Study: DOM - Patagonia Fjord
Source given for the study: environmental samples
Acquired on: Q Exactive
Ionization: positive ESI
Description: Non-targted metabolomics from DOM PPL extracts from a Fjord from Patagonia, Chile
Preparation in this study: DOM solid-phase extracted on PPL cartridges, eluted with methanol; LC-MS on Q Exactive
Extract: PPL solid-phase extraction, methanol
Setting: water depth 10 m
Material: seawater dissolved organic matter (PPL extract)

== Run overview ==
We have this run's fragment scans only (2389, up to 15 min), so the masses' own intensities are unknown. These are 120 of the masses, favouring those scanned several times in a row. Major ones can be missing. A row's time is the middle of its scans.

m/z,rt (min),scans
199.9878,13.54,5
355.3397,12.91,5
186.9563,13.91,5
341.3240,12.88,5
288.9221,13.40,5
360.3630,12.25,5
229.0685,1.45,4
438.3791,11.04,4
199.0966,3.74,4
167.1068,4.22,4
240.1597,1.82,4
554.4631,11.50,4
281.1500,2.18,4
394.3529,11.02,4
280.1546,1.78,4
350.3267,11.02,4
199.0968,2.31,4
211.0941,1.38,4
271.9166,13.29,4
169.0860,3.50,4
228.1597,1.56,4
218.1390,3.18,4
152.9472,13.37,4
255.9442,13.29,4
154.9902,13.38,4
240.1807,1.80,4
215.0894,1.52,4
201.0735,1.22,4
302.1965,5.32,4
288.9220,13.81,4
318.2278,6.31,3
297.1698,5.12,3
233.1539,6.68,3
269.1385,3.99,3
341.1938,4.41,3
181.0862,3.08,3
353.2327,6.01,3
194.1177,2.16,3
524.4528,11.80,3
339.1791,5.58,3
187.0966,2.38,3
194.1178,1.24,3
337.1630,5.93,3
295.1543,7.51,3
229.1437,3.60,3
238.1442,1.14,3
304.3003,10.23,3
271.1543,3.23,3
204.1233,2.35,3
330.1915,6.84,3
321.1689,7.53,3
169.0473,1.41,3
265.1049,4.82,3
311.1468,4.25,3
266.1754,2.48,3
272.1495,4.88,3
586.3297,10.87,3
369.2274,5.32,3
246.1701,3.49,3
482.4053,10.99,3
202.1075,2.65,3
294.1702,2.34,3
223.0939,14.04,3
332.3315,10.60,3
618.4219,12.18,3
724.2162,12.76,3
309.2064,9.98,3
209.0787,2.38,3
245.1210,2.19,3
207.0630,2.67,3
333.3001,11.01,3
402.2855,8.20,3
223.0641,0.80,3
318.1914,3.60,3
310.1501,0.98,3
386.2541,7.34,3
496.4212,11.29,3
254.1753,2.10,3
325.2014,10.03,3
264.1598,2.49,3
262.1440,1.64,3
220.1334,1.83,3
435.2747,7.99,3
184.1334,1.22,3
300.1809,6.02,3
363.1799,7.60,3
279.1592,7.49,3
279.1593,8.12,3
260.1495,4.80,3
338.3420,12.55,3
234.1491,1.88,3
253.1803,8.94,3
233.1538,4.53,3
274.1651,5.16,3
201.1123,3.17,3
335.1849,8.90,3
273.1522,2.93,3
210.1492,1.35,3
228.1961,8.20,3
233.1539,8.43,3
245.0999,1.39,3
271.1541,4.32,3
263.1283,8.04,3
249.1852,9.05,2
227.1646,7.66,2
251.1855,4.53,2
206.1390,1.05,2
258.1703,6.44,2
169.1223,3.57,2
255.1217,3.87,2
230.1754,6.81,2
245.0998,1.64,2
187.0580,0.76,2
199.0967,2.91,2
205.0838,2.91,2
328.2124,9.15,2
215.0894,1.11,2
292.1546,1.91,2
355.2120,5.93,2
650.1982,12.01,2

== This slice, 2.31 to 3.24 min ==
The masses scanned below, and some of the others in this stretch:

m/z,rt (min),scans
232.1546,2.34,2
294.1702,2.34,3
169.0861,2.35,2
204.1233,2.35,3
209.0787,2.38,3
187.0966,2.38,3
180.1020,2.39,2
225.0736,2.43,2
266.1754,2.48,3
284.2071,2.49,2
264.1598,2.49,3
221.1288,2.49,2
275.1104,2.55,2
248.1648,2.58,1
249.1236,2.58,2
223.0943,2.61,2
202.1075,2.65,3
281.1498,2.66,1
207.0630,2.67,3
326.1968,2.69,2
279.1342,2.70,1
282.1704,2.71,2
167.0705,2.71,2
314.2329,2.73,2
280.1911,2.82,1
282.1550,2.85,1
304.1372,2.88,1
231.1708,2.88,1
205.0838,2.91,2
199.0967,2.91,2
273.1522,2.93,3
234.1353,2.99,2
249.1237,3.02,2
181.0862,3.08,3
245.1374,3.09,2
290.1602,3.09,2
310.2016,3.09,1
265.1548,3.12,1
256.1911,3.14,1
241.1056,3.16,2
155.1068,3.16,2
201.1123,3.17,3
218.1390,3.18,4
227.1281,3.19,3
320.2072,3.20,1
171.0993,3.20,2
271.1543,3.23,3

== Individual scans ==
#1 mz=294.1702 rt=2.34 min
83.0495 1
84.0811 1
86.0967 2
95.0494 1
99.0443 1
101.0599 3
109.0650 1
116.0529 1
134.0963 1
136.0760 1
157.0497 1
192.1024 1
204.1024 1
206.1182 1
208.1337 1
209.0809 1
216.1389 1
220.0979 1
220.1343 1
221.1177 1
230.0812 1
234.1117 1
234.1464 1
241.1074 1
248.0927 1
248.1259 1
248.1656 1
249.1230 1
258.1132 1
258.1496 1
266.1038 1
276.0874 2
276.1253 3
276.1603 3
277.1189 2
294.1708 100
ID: Composition C16H24NO4+; not identified further. Confidence 0.91.
Annotated peaks:
m/z 83.0495 C5H7O+
m/z 84.0811 C5H10N+
m/z 86.0967 C5H12N+
m/z 95.0494 C6H7O+
m/z 99.0443 C5H7O2+
m/z 101.0599 C5H9O2+
m/z 109.0650 C7H9O+
m/z 134.0963 C9H12N+
m/z 136.0760 C8H10NO+
m/z 157.0497 C7H9O4+
m/z 192.1024 C11H14NO2+
m/z 204.1024 C12H14NO2+ loss of C4H10O2
m/z 206.1182 C12H16NO2+ loss of C4H8O2
m/z 208.1337 C12H18NO2+ loss of C4H6O2
m/z 209.0809 C11H13O4+ loss of C5H11N
m/z 216.1389 C14H18NO+ loss of C2H6O3
m/z 220.0979 C12H14NO3+ loss of C4H10O
m/z 221.1177 C13H17O3+ loss of C3H7NO
m/z 234.1117 C13H16NO3+ loss of C3H8O
m/z 258.1496 C16H20NO2+ loss of 2 H2O
m/z 276.1603 C16H22NO3+ loss of H2O
m/z 294.1708 precursor

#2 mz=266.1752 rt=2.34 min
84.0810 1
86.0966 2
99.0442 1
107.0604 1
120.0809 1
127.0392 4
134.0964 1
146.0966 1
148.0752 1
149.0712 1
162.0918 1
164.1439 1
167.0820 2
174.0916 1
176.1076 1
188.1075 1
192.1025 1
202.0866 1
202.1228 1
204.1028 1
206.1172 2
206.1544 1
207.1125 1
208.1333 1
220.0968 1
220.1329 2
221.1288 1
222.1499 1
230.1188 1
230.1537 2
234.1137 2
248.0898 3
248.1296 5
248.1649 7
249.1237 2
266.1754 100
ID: C15H24NO3+; most likely C15H23NO3 as [M+H]+. No structure assigned. Confidence 0.79.
Annotated peaks:
m/z 84.0810 C5H10N+
m/z 86.0966 C5H12N+
m/z 99.0442 C5H7O2+
m/z 120.0809 C8H10N+
m/z 127.0392 C6H7O3+
m/z 134.0964 C9H12N+
m/z 146.0966 C10H12N+
m/z 148.0752 C9H10NO+
m/z 162.0918 C10H12NO+
m/z 164.1439 C11H18N+
m/z 176.1076 C11H14NO+ loss of C4H10O2
m/z 188.1075 C12H14NO+
m/z 192.1025 C11H14NO2+ loss of C4H10O
m/z 202.1228 C13H16NO+
m/z 204.1028 C12H14NO2+
m/z 206.1172 C12H16NO2+ loss of C3H8O
m/z 206.1544 C13H20NO+ loss of C2H4O2
m/z 208.1333 C12H18NO2+ loss of C3H6O
m/z 220.1329 C13H18NO2+ loss of C2H6O
m/z 222.1499 C13H20NO2+ loss of C2H4O
m/z 230.1537 C15H20NO+ loss of 2 H2O
m/z 248.1649 C15H22NO2+ loss of H2O
m/z 266.1754 precursor

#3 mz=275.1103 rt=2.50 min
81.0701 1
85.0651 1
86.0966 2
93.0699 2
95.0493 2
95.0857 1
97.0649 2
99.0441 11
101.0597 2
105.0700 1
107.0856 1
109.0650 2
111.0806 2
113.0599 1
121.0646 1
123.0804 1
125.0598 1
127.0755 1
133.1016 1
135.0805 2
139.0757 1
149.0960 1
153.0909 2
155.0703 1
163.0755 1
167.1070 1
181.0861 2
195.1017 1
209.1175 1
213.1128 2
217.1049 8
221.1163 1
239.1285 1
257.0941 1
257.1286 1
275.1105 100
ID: Low-mass fragments fit 139.0757 C8H11O2+, 125.0598 C7H9O2+, 121.0646 C8H9O+, 113.0599 C6H9O2+, 111.0806 C7H11O+, 109.0650 C7H9O+, 107.0856 C8H11+, 105.0700 C8H9+, 101.0597 C5H9O2+, 99.0441 C5H7O2+, 97.0649 C6H9O+, 95.0857 C7H11+, 95.0493 C6H7O+, 93.0699 C7H9+, 86.0966 C5H12N+, 85.0651 C5H9O+, 81.0701 C6H9+.

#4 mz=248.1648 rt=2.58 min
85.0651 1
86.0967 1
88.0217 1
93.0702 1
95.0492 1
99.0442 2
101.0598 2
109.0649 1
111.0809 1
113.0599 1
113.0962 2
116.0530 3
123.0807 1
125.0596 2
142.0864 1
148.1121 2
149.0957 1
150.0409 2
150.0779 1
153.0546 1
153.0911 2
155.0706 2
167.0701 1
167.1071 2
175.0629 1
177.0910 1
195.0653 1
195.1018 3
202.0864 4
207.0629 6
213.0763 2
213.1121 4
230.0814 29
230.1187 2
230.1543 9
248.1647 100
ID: Tentative composition C15H22NO2+.

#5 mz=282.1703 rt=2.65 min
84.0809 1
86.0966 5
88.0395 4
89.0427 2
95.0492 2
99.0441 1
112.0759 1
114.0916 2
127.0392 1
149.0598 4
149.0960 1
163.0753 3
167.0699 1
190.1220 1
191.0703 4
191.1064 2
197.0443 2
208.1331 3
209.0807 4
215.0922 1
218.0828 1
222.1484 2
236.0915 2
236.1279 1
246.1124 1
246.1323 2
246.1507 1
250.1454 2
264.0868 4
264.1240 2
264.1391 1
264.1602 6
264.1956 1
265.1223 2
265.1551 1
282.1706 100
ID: C15H24NO4+; most likely C15H23NO4 as [M+H]+. No structure assigned. Confidence 0.79.
Possible structures for C15H23NO4 [M+H]+ (probability):
11-azaartemisinin, CC1CCC2C(C)C(O)=NC3OC4(C)CCC1C32OO4, p=10%
other, p=90%
Annotated peaks:
m/z 84.0809 C5H10N+
m/z 86.0966 C5H12N+
m/z 88.0395 C3H6NO2+
m/z 95.0492 C6H7O+
m/z 99.0441 C5H7O2+
m/z 112.0759 C6H10NO+
m/z 114.0916 C6H12NO+
m/z 127.0392 C6H7O3+
m/z 149.0598 C9H9O2+
m/z 163.0753 C10H11O2+
m/z 167.0699 C9H11O3+
m/z 190.1220 C12H16NO+ loss of C3H8O3
m/z 191.1064 C12H15O2+ loss of C3H9NO2
m/z 208.1331 C12H18NO2+ loss of C3H6O2
m/z 209.0807 C11H13O4+ loss of C4H11N
m/z 222.1484 C13H20NO2+ loss of C2H4O2
m/z 236.1279 C13H18NO3+ loss of C2H6O
m/z 264.1602 C15H22NO3+ loss of H2O
m/z 282.1706 precursor

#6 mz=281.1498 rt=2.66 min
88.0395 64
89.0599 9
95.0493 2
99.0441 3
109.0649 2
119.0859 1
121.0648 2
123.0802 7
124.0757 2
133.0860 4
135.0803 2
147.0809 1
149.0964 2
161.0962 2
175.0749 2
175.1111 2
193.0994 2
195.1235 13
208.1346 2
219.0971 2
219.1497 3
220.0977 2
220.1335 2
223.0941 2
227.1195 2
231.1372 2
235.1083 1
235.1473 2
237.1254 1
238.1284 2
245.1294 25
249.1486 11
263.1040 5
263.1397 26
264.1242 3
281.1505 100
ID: Tentative composition C14H21N2O4+. Confidence 0.82.
Annotated peaks:
m/z 88.0395 C3H6NO2+
m/z 99.0441 C5H7O2+
m/z 219.1497 C13H19N2O+ loss of CH2O3
m/z 245.1294 C14H17N2O2+ loss of 2 H2O
m/z 263.1397 C14H19N2O3+ loss of H2O
m/z 281.1505 precursor

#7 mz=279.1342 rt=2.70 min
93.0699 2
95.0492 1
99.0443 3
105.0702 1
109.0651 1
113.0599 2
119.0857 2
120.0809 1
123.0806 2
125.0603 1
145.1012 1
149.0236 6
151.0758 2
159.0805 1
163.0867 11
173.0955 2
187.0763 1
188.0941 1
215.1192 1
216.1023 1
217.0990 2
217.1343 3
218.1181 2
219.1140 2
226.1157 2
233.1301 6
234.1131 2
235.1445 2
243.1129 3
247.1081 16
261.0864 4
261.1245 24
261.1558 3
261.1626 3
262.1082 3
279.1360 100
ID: Precursor loses NH3 to 262.1082, H2O to 261.1245, CH4O to 247.1081, 2 H2O to 243.1129. Low-mass fragments fit 151.0758 C9H11O2+, 145.1012 C11H13+, 120.0809 C8H10N+, 119.0857 C9H11+, 113.0599 C6H9O2+, 109.0651 C7H9O+, 105.0702 C8H9+, 99.0443 C5H7O2+, 95.0492 C6H7O+, 93.0699 C7H9+.

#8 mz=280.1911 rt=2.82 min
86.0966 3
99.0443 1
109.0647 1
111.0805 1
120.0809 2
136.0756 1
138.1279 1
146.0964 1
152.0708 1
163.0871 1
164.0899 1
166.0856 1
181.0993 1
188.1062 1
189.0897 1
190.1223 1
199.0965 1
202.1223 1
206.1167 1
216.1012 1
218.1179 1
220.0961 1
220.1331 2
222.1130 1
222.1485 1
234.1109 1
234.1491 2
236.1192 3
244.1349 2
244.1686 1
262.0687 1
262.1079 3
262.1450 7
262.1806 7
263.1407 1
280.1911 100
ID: C16H26NO3+; most likely C16H25NO3 as [M+H]+. No structure assigned. Confidence 0.71.
Annotated peaks:
m/z 86.0966 C5H12N+
m/z 99.0443 C5H7O2+
m/z 109.0647 C7H9O+
m/z 111.0805 C7H11O+
m/z 120.0809 C8H10N+
m/z 136.0756 C8H10NO+
m/z 138.1279 C9H16N+
m/z 146.0964 C10H12N+
m/z 152.0708 C8H10NO2+
m/z 166.0856 C9H12NO2+
m/z 190.1223 C12H16NO+ loss of C4H10O2
m/z 202.1223 C13H16NO+
m/z 206.1167 C12H16NO2+ loss of C4H10O
m/z 218.1179 C13H16NO2+
m/z 220.1331 C13H18NO2+ loss of C3H8O
m/z 222.1130 C12H16NO3+ loss of C4H10
m/z 222.1485 C13H20NO2+ loss of C3H6O
m/z 234.1491 C14H20NO2+ loss of C2H6O
m/z 262.1806 C16H24NO2+ loss of H2O
m/z 280.1911 precursor

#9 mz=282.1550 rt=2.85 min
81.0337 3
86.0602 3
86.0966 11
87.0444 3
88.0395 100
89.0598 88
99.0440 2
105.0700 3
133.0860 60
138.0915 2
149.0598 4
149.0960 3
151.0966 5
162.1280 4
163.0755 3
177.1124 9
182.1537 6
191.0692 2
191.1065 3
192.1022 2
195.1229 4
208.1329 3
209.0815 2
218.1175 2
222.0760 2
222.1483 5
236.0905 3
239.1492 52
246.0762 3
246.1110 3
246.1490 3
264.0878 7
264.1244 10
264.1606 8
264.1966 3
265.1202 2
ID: Tentatively NC(=O)OCCOCCOCCOCCOCCO (C11H23NO7, [M+H]+). Confidence 0.66. Class: Carboxylic acids and derivatives.
Possible structures for C11H23NO7 [M+H]+ (probability):
NC(=O)OCCOCCOCCOCCOCCO, p=66%
other, p=34%
Annotated peaks:
m/z 86.0966 C5H12N+
m/z 88.0395 C3H6NO2+
m/z 89.0598 C4H9O2+
m/z 149.0598 C9H9O2+
m/z 151.0966 C6H15O4+
m/z 177.1124 C8H17O4+
m/z 195.1229 C8H19O5+ loss of C3H5NO2
m/z 239.1492 C10H23O6+ loss of HNCO

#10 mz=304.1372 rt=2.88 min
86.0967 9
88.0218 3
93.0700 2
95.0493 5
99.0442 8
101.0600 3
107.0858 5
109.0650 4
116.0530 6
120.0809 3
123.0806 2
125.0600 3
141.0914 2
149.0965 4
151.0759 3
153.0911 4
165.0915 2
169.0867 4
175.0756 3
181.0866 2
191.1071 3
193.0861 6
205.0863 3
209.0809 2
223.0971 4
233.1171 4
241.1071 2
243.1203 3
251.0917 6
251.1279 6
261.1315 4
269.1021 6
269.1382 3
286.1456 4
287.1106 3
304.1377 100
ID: Elutes with scan 9, and the two masses fit one molecule, C11H23NO7, as [M+H]+ there and [M+Na]+ here. Tentatively NC(=O)OCCOCCOCCOCCOCCO (C11H23NO7, [M+Na]+). This ion alone may not settle the call. Confidence 0.68.
Annotated peaks:
m/z 86.0967 C5H12N+
m/z 93.0700 C7H9+
m/z 95.0493 C6H7O+
m/z 99.0442 C5H7O2+
m/z 101.0600 C5H9O2+
m/z 107.0858 C8H11+
m/z 109.0650 C7H9O+
m/z 120.0809 C8H10N+
m/z 125.0600 C7H9O2+
m/z 141.0914 C8H13O2+
m/z 151.0759 C9H11O2+
m/z 153.0911 C9H13O2+
m/z 165.0915 C10H13O2+
m/z 169.0867 C9H13O3+
m/z 181.0866 C10H13O3+
m/z 209.0809 C11H13O4+
m/z 243.1203 C10H20NaO5+ loss of CH3NO2
m/z 261.1315 C10H22NaO6+ loss of HNCO
m/z 287.1106 C11H20NaO7+ loss of NH3
m/z 304.1377 precursor

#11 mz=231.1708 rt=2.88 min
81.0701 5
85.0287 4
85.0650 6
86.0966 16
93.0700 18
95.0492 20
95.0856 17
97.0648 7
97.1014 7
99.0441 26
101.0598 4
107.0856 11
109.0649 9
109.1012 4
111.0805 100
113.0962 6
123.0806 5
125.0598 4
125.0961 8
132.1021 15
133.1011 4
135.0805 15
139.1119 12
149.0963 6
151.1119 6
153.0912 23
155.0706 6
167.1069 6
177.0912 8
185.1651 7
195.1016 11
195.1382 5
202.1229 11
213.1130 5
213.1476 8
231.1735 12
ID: Tentative composition C11H23N2O3+. Confidence 0.80.
Annotated peaks:
m/z 81.0701 C6H9+
m/z 85.0650 C5H9O+
m/z 86.0966 C5H12N+
m/z 93.0700 C7H9+
m/z 95.0492 C6H7O+
m/z 95.0856 C7H11+
m/z 97.0648 C6H9O+
m/z 97.1014 C7H13+
m/z 99.0441 C5H7O2+
m/z 107.0856 C8H11+
m/z 109.0649 C7H9O+
m/z 109.1012 C8H13+
m/z 111.0805 C7H11O+
m/z 113.0962 C7H13O+
m/z 125.0598 C7H9O2+
m/z 132.1021 C6H14NO2+ loss of C5H9NO
m/z 139.1119 C9H15O+ loss of C2H8N2O2
m/z 151.1119 C10H15O+
m/z 153.0912 C9H13O2+
m/z 167.1069 C10H15O2+
m/z 185.1651 C10H21N2O+ loss of CH2O2

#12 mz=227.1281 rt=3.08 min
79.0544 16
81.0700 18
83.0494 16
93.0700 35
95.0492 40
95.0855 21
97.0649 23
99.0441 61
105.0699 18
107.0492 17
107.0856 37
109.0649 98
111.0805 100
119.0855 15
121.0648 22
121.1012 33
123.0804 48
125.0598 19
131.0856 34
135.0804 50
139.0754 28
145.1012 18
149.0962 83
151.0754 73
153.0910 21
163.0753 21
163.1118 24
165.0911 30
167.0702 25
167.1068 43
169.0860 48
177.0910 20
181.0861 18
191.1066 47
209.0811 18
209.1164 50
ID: C12H19O4+; most likely C12H18O4 as [M+H]+. No structure assigned. Confidence 0.83.
Annotated peaks:
m/z 79.0544 C6H7+
m/z 81.0700 C6H9+
m/z 83.0494 C5H7O+
m/z 93.0700 C7H9+
m/z 95.0492 C6H7O+
m/z 95.0855 C7H11+
m/z 97.0649 C6H9O+
m/z 99.0441 C5H7O2+
m/z 105.0699 C8H9+
m/z 107.0492 C7H7O+
m/z 107.0856 C8H11+
m/z 109.0649 C7H9O+
m/z 111.0805 C7H11O+
m/z 119.0855 C9H11+
m/z 121.0648 C8H9O+
m/z 125.0598 C7H9O2+
m/z 131.0856 C10H11+
m/z 139.0754 C8H11O2+ loss of C4H8O2
m/z 145.1012 C11H13+
m/z 151.0754 C9H11O2+ loss of C3H8O2
m/z 153.0910 C9H13O2+ loss of C3H6O2
m/z 163.0753 C10H11O2+
m/z 163.1118 C11H15O+ loss of CH2O2 + H2O
m/z 165.0911 C10H13O2+ loss of C2H6O2
m/z 167.0702 C9H11O3+ loss of C3H8O
m/z 167.1068 C10H15O2+ loss of C2H4O2
m/z 169.0860 C9H13O3+ loss of C3H6O
m/z 177.0910 C11H13O2+
m/z 181.0861 C10H13O3+ loss of C2H6O
m/z 191.1066 C12H15O2+ loss of 2 H2O
m/z 209.1164 C12H17O3+ loss of H2O

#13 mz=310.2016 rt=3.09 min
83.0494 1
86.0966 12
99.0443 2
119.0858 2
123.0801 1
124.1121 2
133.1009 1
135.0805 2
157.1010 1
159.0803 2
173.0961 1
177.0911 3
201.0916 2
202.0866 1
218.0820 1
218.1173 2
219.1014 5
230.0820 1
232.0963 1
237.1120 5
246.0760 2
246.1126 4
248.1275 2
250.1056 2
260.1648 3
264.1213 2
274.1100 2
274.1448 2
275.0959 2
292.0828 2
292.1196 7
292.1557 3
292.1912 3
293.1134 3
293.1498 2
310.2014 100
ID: Composition C17H28NO4+; not identified further. Confidence 0.97.
Annotated peaks:
m/z 83.0494 C5H7O+
m/z 86.0966 C5H12N+
m/z 99.0443 C5H7O2+
m/z 119.0858 C9H11+
m/z 124.1121 C8H14N+
m/z 157.1010 C12H13+
m/z 159.0803 C11H11O+
m/z 177.0911 C11H13O2+
m/z 237.1120 C13H17O4+ loss of C4H11N
m/z 248.1275 C14H18NO3+
m/z 260.1648 C16H22NO2+
m/z 292.1912 C17H26NO3+ loss of H2O
m/z 310.2014 precursor

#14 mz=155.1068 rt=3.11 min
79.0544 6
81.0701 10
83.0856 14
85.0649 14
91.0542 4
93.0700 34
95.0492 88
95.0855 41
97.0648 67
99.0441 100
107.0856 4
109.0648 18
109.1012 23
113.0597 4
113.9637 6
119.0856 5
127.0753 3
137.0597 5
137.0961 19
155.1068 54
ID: Composition C9H15O2+; not identified further. May be an in-source fragment. Confidence 1.00.
Annotated peaks:
m/z 79.0544 C6H7+ loss of C3H8O2
m/z 81.0701 C6H9+ loss of C3H6O2
m/z 83.0856 C6H11+ loss of C3H4O2
m/z 85.0649 C5H9O+ loss of C4H6O
m/z 93.0700 C7H9+ loss of C2H6O2
m/z 95.0492 C6H7O+ loss of C3H8O
m/z 95.0855 C7H11+ loss of C2H4O2
m/z 97.0648 C6H9O+ loss of C3H6O
m/z 99.0441 C5H7O2+ loss of C4H8
m/z 109.0648 C7H9O+ loss of C2H6O
m/z 109.1012 C8H13+ loss of CH2O2
m/z 119.0856 C9H11+ loss of 2 H2O
m/z 137.0961 C9H13O+ loss of H2O
m/z 155.1068 precursor

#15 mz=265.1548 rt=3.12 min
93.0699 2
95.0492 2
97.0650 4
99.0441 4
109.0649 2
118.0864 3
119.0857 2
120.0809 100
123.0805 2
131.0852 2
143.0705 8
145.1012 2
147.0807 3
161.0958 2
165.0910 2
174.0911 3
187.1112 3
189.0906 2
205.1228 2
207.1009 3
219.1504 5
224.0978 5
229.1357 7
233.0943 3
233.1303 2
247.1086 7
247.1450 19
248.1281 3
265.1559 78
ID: C14H21N2O3+; most likely C14H20N2O3 as [M+H]+. No structure assigned. Confidence 0.94. Class: Carboxylic acids and derivatives.
Annotated peaks:
m/z 97.0650 C6H9O+
m/z 120.0809 C8H10N+
m/z 143.0705 C7H11O3+
m/z 247.1450 C14H19N2O2+ loss of H2O
m/z 265.1559 precursor

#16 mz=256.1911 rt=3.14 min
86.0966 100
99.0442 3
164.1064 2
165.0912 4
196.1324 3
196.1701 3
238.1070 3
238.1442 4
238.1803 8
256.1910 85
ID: Composition C14H26NO3+; not identified further. Confidence 0.99.
Annotated peaks:
m/z 86.0966 C5H12N+
m/z 238.1803 C14H24NO2+ loss of H2O
m/z 256.1910 precursor

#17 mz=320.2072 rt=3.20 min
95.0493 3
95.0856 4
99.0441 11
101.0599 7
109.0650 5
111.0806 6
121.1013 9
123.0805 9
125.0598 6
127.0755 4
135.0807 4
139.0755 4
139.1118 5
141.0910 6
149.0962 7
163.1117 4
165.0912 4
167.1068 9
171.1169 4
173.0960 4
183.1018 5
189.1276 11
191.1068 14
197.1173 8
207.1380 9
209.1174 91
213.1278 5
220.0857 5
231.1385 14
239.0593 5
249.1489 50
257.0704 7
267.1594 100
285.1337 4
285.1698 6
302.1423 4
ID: C15H30NO6+; most likely C15H26O6 as [M+NH4]+. No structure assigned. Confidence 0.92.
Annotated peaks:
m/z 99.0441 C5H7O2+
m/z 101.0599 C5H9O2+
m/z 109.0650 C7H9O+
m/z 111.0806 C7H11O+
m/z 125.0598 C7H9O2+
m/z 139.0755 C8H11O2+
m/z 139.1118 C9H15O+
m/z 141.0910 C8H13O2+
m/z 167.1068 C10H15O2+
m/z 171.1169 C13H15+
m/z 189.1276 C13H17O+
m/z 191.1068 C12H15O2+
m/z 207.1380 C13H19O2+
m/z 209.1174 C12H17O3+
m/z 231.1385 C15H19O2+
m/z 249.1489 C15H21O3+
m/z 267.1594 C15H23O4+ loss of 2 H2O + NH3
m/z 285.1698 C15H25O5+ loss of H2O + NH3

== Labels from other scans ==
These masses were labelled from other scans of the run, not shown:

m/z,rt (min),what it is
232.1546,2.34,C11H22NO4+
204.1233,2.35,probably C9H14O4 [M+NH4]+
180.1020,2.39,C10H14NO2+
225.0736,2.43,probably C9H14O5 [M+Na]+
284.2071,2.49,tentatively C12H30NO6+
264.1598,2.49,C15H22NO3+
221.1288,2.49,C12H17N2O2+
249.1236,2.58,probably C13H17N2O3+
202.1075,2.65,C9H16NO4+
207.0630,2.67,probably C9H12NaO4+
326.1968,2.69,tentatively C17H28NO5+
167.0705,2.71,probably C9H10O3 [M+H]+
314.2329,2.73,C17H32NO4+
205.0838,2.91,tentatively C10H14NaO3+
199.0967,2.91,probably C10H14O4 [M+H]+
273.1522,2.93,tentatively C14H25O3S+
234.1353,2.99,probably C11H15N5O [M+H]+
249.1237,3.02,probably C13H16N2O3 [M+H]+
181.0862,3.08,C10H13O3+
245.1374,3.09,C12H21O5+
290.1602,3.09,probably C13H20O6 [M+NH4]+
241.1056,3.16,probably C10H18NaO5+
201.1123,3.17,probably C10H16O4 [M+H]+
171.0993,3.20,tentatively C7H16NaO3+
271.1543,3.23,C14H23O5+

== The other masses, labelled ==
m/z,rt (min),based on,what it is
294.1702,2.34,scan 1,C16H24NO4+
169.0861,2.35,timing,probably [M+H-H2O]+ of the molecule that gives 204.1233 (C9H14O4)
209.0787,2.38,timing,probably [M+Na]+ of the molecule that gives 204.1233 (C9H14O4)
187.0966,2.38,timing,probably [M+H]+ of the molecule that gives 204.1233 (C9H14O4)
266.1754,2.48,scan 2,probably C15H23NO3 [M+H]+
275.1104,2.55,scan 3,unlabelled
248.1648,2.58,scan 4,tentatively C15H22NO2+
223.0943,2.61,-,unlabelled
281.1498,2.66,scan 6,tentatively C14H21N2O4+
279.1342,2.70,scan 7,unlabelled
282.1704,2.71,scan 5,probably C15H23NO4 [M+H]+
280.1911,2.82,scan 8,probably C16H25NO3 [M+H]+
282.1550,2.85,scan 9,"tentatively NC(=O)OCCOCCOCCOCCOCCO, C11H23NO7 [M+H]+, usually a lab contaminant"
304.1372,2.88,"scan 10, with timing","probably [M+Na]+ of the molecule that gives 282.1550 (tentatively NC(=O)OCCOCCOCCOCCOCCO), usually a lab contaminant"
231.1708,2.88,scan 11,tentatively C11H23N2O3+
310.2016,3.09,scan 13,C17H28NO4+
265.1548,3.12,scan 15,probably C14H20N2O3 [M+H]+
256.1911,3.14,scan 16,C14H26NO3+
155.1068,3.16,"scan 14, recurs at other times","C9H15O2+ (perhaps background, or a peak's tail)"
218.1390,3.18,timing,probably [M+NH4]+ of the molecule that gives 201.1123 (C10H16O4)
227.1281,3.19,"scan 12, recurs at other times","probably C12H18O4 [M+H]+ (perhaps background, or a peak's tail)"
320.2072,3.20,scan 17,probably C15H26O6 [M+NH4]+

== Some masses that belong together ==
- At 2.35 min, 4 masses probably come from one molecule, C9H14O4: 204.1233 [M+NH4]+, 187.0966 [M+H]+, 209.0787 [M+Na]+ and 169.0861 [M+H-H2O]+.
- At 2.85 min, 2 masses probably come from one molecule, tentatively NC(=O)OCCOCCOCCOCCOCCO (C11H23NO7), usually a lab contaminant: 282.1550 [M+H]+ and 304.1372 [M+Na]+.
- At 3.17 min, 2 masses probably come from one molecule, C10H16O4: 201.1123 [M+H]+ and 218.1390 [M+NH4]+.